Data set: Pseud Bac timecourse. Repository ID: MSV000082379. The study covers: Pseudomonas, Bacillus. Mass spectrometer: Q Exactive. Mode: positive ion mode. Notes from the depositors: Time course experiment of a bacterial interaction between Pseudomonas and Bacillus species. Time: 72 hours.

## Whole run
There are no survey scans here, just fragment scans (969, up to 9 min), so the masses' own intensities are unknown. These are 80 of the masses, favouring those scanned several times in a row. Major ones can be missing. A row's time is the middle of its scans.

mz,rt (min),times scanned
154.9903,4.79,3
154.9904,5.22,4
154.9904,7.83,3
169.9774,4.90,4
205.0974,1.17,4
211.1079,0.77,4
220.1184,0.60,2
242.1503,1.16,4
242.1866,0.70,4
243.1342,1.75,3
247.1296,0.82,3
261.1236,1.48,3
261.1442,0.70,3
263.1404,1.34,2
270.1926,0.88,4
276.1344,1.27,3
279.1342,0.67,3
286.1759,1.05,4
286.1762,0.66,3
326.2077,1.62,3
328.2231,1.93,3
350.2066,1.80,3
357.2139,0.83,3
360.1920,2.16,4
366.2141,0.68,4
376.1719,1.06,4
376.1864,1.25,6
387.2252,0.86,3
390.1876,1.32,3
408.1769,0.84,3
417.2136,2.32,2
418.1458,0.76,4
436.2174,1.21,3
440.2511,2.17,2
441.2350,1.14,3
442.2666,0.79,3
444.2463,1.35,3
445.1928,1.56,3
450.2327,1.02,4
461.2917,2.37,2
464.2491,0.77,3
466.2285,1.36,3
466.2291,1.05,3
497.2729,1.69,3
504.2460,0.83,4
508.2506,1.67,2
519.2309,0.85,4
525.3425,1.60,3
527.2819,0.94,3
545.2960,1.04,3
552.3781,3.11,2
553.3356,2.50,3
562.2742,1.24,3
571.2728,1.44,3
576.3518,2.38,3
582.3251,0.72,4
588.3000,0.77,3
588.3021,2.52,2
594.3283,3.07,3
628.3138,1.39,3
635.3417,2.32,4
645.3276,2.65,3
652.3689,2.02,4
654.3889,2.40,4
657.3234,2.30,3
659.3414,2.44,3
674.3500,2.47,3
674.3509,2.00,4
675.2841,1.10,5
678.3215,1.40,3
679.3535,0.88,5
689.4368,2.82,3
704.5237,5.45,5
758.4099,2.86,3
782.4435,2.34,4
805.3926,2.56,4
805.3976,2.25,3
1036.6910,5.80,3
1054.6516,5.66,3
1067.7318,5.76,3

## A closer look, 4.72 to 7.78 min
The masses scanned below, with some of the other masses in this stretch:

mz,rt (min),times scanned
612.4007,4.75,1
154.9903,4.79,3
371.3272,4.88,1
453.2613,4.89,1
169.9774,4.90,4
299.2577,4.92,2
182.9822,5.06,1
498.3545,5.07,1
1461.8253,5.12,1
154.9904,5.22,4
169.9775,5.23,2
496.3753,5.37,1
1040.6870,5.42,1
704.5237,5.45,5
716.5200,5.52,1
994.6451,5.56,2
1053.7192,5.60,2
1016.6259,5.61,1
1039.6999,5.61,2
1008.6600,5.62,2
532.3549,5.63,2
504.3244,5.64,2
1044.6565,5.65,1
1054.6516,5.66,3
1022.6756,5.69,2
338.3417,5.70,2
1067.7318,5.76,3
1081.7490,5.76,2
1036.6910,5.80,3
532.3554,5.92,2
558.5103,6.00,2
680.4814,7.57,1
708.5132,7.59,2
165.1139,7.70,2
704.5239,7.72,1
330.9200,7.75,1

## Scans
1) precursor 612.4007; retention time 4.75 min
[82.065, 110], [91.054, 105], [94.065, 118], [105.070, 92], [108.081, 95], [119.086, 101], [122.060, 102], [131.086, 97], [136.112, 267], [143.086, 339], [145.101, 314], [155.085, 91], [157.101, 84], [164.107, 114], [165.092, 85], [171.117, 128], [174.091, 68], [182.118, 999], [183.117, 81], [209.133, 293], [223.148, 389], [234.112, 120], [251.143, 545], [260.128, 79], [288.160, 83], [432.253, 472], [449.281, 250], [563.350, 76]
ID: Small ions: 171.117 C13H15+, 164.107 C10H14NO+, 157.101 C12H13+, 155.085 C12H11+, 145.101 C11H13+, 143.086 C11H11+, 136.112 C9H14N+, 131.086 C10H11+, 122.060 C7H8NO+, 119.086 C9H11+, 108.081 C7H10N+, 105.070 C8H9+, 94.065 C6H8N+, 91.054 C7H7+, 82.065 C5H8N+. Ranked ion formulas (unconfirmed): C33H59NO7P+, score 0.26; C35H54N3O6+, score 0.11.

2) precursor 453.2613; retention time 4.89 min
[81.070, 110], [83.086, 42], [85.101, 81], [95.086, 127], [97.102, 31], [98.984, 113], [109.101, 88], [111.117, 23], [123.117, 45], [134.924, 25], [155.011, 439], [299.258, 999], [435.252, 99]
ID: Ion formula probably C21H42O8P+. Likely class: Glycerophospholipids.
Assigned peaks: 81.070: C6H9+ | 83.086: C6H11+ | 85.101: C6H13+ | 95.086: C7H11+ | 98.984: H4O4P+ | 109.101: C8H13+ | 123.117: C9H15+ | 155.011: C3H8O5P+ | 299.258: C18H35O3+ | 435.252: C21H40O7P+

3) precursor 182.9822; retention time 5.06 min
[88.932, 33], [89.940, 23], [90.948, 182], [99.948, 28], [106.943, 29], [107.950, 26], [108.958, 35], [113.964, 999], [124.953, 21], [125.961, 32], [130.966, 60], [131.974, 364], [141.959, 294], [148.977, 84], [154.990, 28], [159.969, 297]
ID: Reads as inorganic or metal-containing ion.

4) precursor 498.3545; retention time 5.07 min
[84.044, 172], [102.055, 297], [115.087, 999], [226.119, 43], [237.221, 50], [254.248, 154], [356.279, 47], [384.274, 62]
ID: Ion C26H48N3O6+, likely [M+H]+ of C26H47N3O6; structure open.
Assigned peaks: 84.044: C4H6NO+ | 102.055: C4H8NO2+ | 115.087: C5H11N2O+ | 226.119: C10H16N3O3+ | 237.221: C16H29O+ | 254.248: C16H32NO+ | 356.279: C20H38NO4+ | 384.274: C21H38NO5+

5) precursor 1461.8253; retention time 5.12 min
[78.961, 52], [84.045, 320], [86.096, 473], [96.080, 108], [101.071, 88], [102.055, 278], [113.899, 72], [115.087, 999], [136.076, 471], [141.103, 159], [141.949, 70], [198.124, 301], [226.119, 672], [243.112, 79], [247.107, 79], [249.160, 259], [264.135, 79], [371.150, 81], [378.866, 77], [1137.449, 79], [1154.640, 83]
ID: [M+H]+ of C73H112N12O19; a weak lead is CCC(C)C1NC(=O)C(Cc2ccc(O)cc2)NC(=O)C(CCC(N)=O)NC(=O)C2CCCN2C(=O)C(C(C)C)NC(=O)C(CCC(=O)O)NC(=O)C(C(C)O)NC(=O)C(NC(=O)C(CCCN)NC(=O)C(CCC(=O)O)NC(=O)CCCCCCCCCCCC(C)C)Cc2ccc(cc2)OC1=O or something close to it. Likely class: Peptidomimetics.
Assigned peaks: 84.045: C4H6NO+ | 86.096: C5H12N+ | 96.080: C6H10N+ | 101.071: C4H9N2O+ | 102.055: C4H8NO2+ | 115.087: C5H11N2O+ | 136.076: C8H10NO+ | 141.103: C7H13N2O+ | 198.124: C9H16N3O2+ | 226.119: C10H16N3O3+ | 243.112: C14H15N2O2+ | 247.107: C13H15N2O3+ | 249.160: C14H21N2O2+ | 264.135: C13H18N3O3+ | 1137.449: C50H65N12O19+

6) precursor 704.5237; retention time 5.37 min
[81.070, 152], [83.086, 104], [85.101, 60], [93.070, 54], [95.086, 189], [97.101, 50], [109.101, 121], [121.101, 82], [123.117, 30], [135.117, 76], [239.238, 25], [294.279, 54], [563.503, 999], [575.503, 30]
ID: [M+H]+ of PE 33:1, C38H74NO8P (rule-based lipid annotation).
Assigned peaks: 81.070: C6H9+ | 83.086: C6H11+ | 85.101: C6H13+ | 93.070: C7H9+ | 95.086: C7H11+ | 97.101: C7H13+ | 109.101: C8H13+ | 121.101: C9H13+ | 135.117: C10H15+ | 294.279: C19H36NO+ | 563.503: C36H67O4+

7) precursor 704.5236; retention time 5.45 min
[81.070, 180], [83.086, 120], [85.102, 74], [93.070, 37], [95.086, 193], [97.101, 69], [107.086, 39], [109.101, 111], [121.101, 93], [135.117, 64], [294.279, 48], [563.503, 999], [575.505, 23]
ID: phosphatidylethanolamine; PE 33:1; C38H74NO8P; [M+H]+.
Assigned peaks: 81.070: C6H9+ | 83.086: C6H11+ | 85.102: C6H13+ | 95.086: C7H11+ | 97.101: C7H13+ | 109.101: C8H13+ | 121.101: C9H13+ | 135.117: C10H15+ | 294.279: C19H36NO+ | 563.503: C36H67O4+

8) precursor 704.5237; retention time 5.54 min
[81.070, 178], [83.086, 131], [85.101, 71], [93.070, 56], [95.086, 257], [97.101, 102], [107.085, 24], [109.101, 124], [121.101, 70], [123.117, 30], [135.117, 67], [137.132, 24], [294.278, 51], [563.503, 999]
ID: [M+H]+ of PE 33:1, C38H74NO8P (rule-based lipid annotation).
Assigned peaks: 81.070: C6H9+ | 83.086: C6H11+ | 85.101: C6H13+ | 93.070: C7H9+ | 95.086: C7H11+ | 97.101: C7H13+ | 109.101: C8H13+ | 121.101: C9H13+ | 135.117: C10H15+ | 294.278: C19H36NO+ | 563.503: C36H67O4+

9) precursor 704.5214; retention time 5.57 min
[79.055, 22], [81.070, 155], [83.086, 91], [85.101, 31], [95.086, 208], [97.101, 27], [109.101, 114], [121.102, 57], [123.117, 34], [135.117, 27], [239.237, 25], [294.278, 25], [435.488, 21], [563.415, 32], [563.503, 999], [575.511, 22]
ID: Fragments are those of a phosphatidylethanolamine. Mass fits PE 33:1, C38H74NO8P, as [M+H]+.
Assigned peaks: 81.070: C6H9+ | 83.086: C6H11+ | 95.086: C7H11+ | 109.101: C8H13+ | 121.102: C9H13+ | 563.503: C36H67O4+

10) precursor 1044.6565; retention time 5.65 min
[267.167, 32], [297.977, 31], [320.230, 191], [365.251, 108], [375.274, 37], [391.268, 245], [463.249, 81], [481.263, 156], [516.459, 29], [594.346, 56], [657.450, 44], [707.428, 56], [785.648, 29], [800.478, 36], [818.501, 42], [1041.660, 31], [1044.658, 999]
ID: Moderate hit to Surfactin B, CC(C)CCCCCCCCC1CC(=O)NC(CCC(=O)O)C(=O)NC(CC(C)C)C(=O)NC(CC(C)C)C(=O)NC(C(C)C)C(=O)NC(CC(=O)O)C(=O)NC(CC(C)C)C(=O)NC(CC(C)C)C(=O)O1; C52H91N7O13 as [M+Na]+. The formula is firmer than the structure. Chain isomers are possible.
Assigned peaks: 365.251: C14H33N6O5+ | 707.428: C32H64N2NaO13+ | 1044.658: C52H91N7NaO13+ (precursor)

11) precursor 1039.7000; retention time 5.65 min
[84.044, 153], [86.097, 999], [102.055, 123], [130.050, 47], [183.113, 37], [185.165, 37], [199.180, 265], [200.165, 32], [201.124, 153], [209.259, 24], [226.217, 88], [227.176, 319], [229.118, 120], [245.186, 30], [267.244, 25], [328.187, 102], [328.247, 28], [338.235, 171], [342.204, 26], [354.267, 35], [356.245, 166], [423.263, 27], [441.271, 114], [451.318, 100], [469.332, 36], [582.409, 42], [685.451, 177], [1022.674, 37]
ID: Elutes with scan 10, and together they fit one molecule, C52H91N7O13, as [M+Na]+ there and [M+NH4]+ here. [M+NH4]+ of C52H91N7O13: Surfactin B, CC(C)CCCCCCCCC1CC(=O)NC(CCC(=O)O)C(=O)NC(CC(C)C)C(=O)NC(CC(C)C)C(=O)NC(C(C)C)C(=O)NC(CC(=O)O)C(=O)NC(CC(C)C)C(=O)NC(CC(C)C)C(=O)O1, or an isomer much like it. Likely class: Peptidomimetics.
Assigned peaks: 84.044: C4H6NO+ | 86.097: C5H12N+ | 102.055: C4H8NO2+ | 130.050: C5H8NO3+ | 199.180: C11H23N2O+ | 201.124: C9H17N2O3+ | 226.217: C14H28NO+ | 227.176: C12H23N2O2+ | 229.118: C10H17N2O4+ | 328.187: C15H26N3O5+
Candidates for C52H91N7O13 [M+NH4]+, with the chance of each: Surfactin B, CC(C)CCCCCCCCC1CC(=O)NC(CCC(=O)O)C(=O)NC(CC(C)C)C(=O)NC(CC(C)C)C(=O)NC(C(C)C)C(=O)NC(CC(=O)O)C(=O)NC(CC(C)C)C(=O)NC(CC(C)C)C(=O)O1 (0.17) | Surfactin, CCCCCCCCCCCC1CC(=O)NC(CCC(=O)O)C(=O)NC(CC(C)C)C(=O)NC(CC(C)C)C(=O)NC(C(C)C)C(=O)NC(CC(=O)O)C(=O)NC(CC(C)C)C(=O)NC(CC(C)C)C(=O)O1 (0.09) | CCC(C)C1NC(=O)C(CC(C)C)NC(=O)C(CC(=O)O)NC(=O)C(C(C)C)NC(=O)C(CC(C)C)NC(=O)C(CC(C)C)NC(=O)C(CCC(=O)O)NC(=O)CC(CCCCCCCCC(C)C)OC1=O (0.06) | CCC(C)CCCCCCCC1CC(=O)NC(CCC(=O)O)C(=O)NC(CC(C)C)C(=O)NC(CC(C)C)C(=O)NC(C(C)C)C(=O)NC(CC(=O)O)C(=O)NC(CC(C)C)C(=O)NC(CC(C)C)C(=O)O1 (0.04) | something else (0.64)

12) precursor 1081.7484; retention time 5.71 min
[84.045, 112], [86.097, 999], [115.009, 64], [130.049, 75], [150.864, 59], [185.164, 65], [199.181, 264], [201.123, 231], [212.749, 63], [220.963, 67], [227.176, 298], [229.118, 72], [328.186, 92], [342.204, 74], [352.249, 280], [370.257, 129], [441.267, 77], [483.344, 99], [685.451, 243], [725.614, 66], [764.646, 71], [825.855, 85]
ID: Ion C55H101N8O13+, likely [M+NH4]+ of C55H97N7O13; structure open. Likely class: Peptidomimetics.
Assigned peaks: 84.045: C4H6NO+ | 86.097: C5H12N+ | 130.049: C5H8NO3+ | 185.164: C10H21N2O+ | 199.181: C11H23N2O+ | 201.123: C9H17N2O3+ | 227.176: C12H23N2O2+ | 229.118: C10H17N2O4+ | 328.186: C15H26N3O5+ | 370.257: C16H32N7O3+ | 441.267: C16H37N6O8+

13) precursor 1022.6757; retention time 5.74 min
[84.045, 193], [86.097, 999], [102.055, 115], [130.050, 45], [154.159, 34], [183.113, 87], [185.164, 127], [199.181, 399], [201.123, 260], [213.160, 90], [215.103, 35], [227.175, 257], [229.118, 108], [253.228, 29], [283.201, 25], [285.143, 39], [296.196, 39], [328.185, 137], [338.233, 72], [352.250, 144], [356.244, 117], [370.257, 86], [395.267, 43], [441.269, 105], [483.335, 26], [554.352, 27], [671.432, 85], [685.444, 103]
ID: Comes out with scan 11, and together they fit one molecule, C52H91N7O13, as [M+NH4]+ there and [M+H]+ here. That would make the ion C52H92N7O13+.
Assigned peaks: 84.045: C4H6NO+ | 86.097: C5H12N+ | 102.055: C4H8NO2+ | 130.050: C5H8NO3+ | 183.113: C9H15N2O2+ | 185.164: C10H21N2O+ | 199.181: C11H23N2O+ | 201.123: C9H17N2O3+ | 213.160: C11H21N2O2+ | 227.175: C12H23N2O2+ | 229.118: C10H17N2O4+ | 370.257: C16H32N7O3+ | 441.269: C20H41O10+ | 685.444: C39H61N2O8+
Candidates for C52H91N7O13 [M+H]+, with the chance of each: CC(C)CCCCCCCCCC1CC(=O)NC(CCC(=O)O)C(=O)NC(CC(C)C)C(=O)NC(CC(C)C)C(=O)NC(C(C)C)C(=O)NC(CC(=O)O)C(=O)NC(CC(C)C)C(=O)NC(C(C)C)C(=O)O1 (0.44) | CCC(C)CCCCCCCCC1CC(=O)NC(CCC(=O)O)C(=O)NC(CC(C)C)C(=O)NC(CC(C)C)C(=O)NC(C(C)C)C(=O)NC(CC(=O)O)C(=O)NC(CC(C)C)C(=O)NC(C(C)C)C(=O)O1 (0.12) | CCCCCCCCCCCCCC1OC(=O)C(CC(C)C)NC(=O)C(CC(C)C)NC(=O)C(CC(=O)O)NC(=O)C(C(C)C)NC(=O)C(CC(C)C)NC(=O)C(C(C)C)NC(=O)C(CCC(=O)O)NC1=O (0.04) | something else (0.40)

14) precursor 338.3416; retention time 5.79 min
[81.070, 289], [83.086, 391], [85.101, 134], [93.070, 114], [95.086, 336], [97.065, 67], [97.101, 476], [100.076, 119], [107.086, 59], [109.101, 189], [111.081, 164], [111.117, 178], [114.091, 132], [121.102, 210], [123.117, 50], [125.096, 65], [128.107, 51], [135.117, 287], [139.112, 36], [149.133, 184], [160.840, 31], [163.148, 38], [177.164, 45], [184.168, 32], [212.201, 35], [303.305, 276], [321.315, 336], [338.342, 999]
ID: Composition C22H44NO+; not identified further.
Assigned peaks: 81.070: C6H9+ | 83.086: C6H11+ | 85.101: C6H13+ | 93.070: C7H9+ | 95.086: C7H11+ | 97.065: C6H9O+ | 97.101: C7H13+ | 100.076: C5H10NO+ | 107.086: C8H11+ | 109.101: C8H13+ | 111.081: C7H11O+ | 111.117: C8H15+ | 114.091: C6H12NO+ | 121.102: C9H13+ | 123.117: C9H15+ | 125.096: C8H13O+ | 128.107: C7H14NO+ | 135.117: C10H15+ | 139.112: C9H15O+ | 149.133: C11H17+ | 163.148: C12H19+ | 177.164: C13H21+ | 212.201: C13H26NO+ | 303.305: C22H39+ | 321.315: C22H41O+ | 338.342: C22H44NO+ (precursor)

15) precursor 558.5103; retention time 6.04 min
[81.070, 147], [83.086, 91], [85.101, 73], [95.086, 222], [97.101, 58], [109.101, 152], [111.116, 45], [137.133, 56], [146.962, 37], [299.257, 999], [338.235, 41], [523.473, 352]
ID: Lipid: DG 15:0_15:0 (C33H64O5, [M+NH4]+). Branching and the place of the chain on the backbone are not determined.
Assigned peaks: 81.070: C6H9+ | 83.086: C6H11+ | 85.101: C6H13+ | 95.086: C7H11+ | 97.101: C7H13+ | 109.101: C8H13+ | 111.116: C8H15+ | 137.133: C10H17+ | 299.257: C18H35O3+ | 523.473: C33H63O4+

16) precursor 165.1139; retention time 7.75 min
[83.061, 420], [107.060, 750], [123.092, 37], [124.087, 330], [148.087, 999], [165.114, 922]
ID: Composition C8H13N4+; not identified further.
Assigned peaks: 83.061: C4H7N2+ | 107.060: C6H7N2+ | 124.087: C6H10N3+ | 148.087: C8H10N3+ | 165.114: C8H13N4+ (precursor)

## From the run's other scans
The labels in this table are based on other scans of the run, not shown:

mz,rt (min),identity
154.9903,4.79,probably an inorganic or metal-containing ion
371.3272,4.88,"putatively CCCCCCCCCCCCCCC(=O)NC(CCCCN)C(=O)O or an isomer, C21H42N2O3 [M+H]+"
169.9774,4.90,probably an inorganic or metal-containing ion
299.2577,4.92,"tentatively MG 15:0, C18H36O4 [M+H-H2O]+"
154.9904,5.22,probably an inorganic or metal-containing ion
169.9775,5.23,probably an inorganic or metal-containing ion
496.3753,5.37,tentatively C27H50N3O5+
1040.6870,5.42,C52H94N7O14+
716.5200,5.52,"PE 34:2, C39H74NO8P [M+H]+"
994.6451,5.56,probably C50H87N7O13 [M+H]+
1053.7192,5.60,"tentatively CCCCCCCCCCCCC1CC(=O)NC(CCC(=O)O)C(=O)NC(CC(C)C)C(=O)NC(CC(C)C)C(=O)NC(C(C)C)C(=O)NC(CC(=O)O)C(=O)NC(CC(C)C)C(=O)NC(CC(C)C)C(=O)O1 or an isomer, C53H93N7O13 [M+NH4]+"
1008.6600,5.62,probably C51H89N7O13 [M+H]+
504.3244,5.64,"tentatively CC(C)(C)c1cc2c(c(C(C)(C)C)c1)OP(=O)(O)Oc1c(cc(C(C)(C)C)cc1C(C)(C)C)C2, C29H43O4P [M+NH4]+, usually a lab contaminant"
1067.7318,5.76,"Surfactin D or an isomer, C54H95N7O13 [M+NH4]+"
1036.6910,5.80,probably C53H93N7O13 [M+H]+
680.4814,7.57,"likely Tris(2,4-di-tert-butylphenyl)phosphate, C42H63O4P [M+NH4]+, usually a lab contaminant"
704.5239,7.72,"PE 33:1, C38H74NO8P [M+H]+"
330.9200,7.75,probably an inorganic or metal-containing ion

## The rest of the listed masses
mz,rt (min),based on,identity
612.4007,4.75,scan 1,unassigned
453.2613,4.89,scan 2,tentatively C21H42O8P+
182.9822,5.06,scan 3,probably an inorganic or metal-containing ion
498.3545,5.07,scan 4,probably C26H47N3O6 [M+H]+
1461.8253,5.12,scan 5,"tentatively CCC(C)C1NC(=O)C(Cc2ccc(O)cc2)NC(=O)C(CCC(N)=O)NC(=O)C2CCCN2C(=O)C(C(C)C)NC(=O)C(CCC(=O)O)NC(=O)C(C(C)O)NC(=O)C(NC(=O)C(CCCN)NC(=O)C(CCC(=O)O)NC(=O)CCCCCCCCCCCC(C)C)Cc2ccc(cc2)OC1=O or an isomer, C73H112N12O19 [M+H]+"
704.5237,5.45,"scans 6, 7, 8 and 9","PE 33:1, C38H74NO8P [M+H]+"
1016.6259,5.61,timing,probably [M+Na]+ of the molecule that gives 994.6451 (C50H87N7O13)
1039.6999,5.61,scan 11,"Surfactin B or an isomer, C52H91N7O13 [M+NH4]+"
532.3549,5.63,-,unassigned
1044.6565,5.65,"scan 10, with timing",probably [M+Na]+ of the molecule that gives 1039.6999 (Surfactin B or an isomer)
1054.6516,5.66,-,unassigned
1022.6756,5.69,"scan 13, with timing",probably [M+H]+ of the molecule that gives 1039.6999 (Surfactin B or an isomer)
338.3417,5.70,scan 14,C22H44NO+
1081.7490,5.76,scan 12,probably C55H97N7O13 [M+NH4]+
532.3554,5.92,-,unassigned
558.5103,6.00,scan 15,"DG 15:0_15:0, C33H64O5 [M+NH4]+"
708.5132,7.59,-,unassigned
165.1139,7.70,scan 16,C8H13N4+

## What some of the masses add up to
- At 5.56 min, 2 masses probably come from one molecule, C50H87N7O13: 994.6451 [M+H]+ and 1016.6259 [M+Na]+.
- At 5.61 min, 3 masses probably come from one molecule, Surfactin B or an isomer (C52H91N7O13): 1039.6999 [M+NH4]+, 1022.6756 [M+H]+ and 1044.6565 [M+Na]+.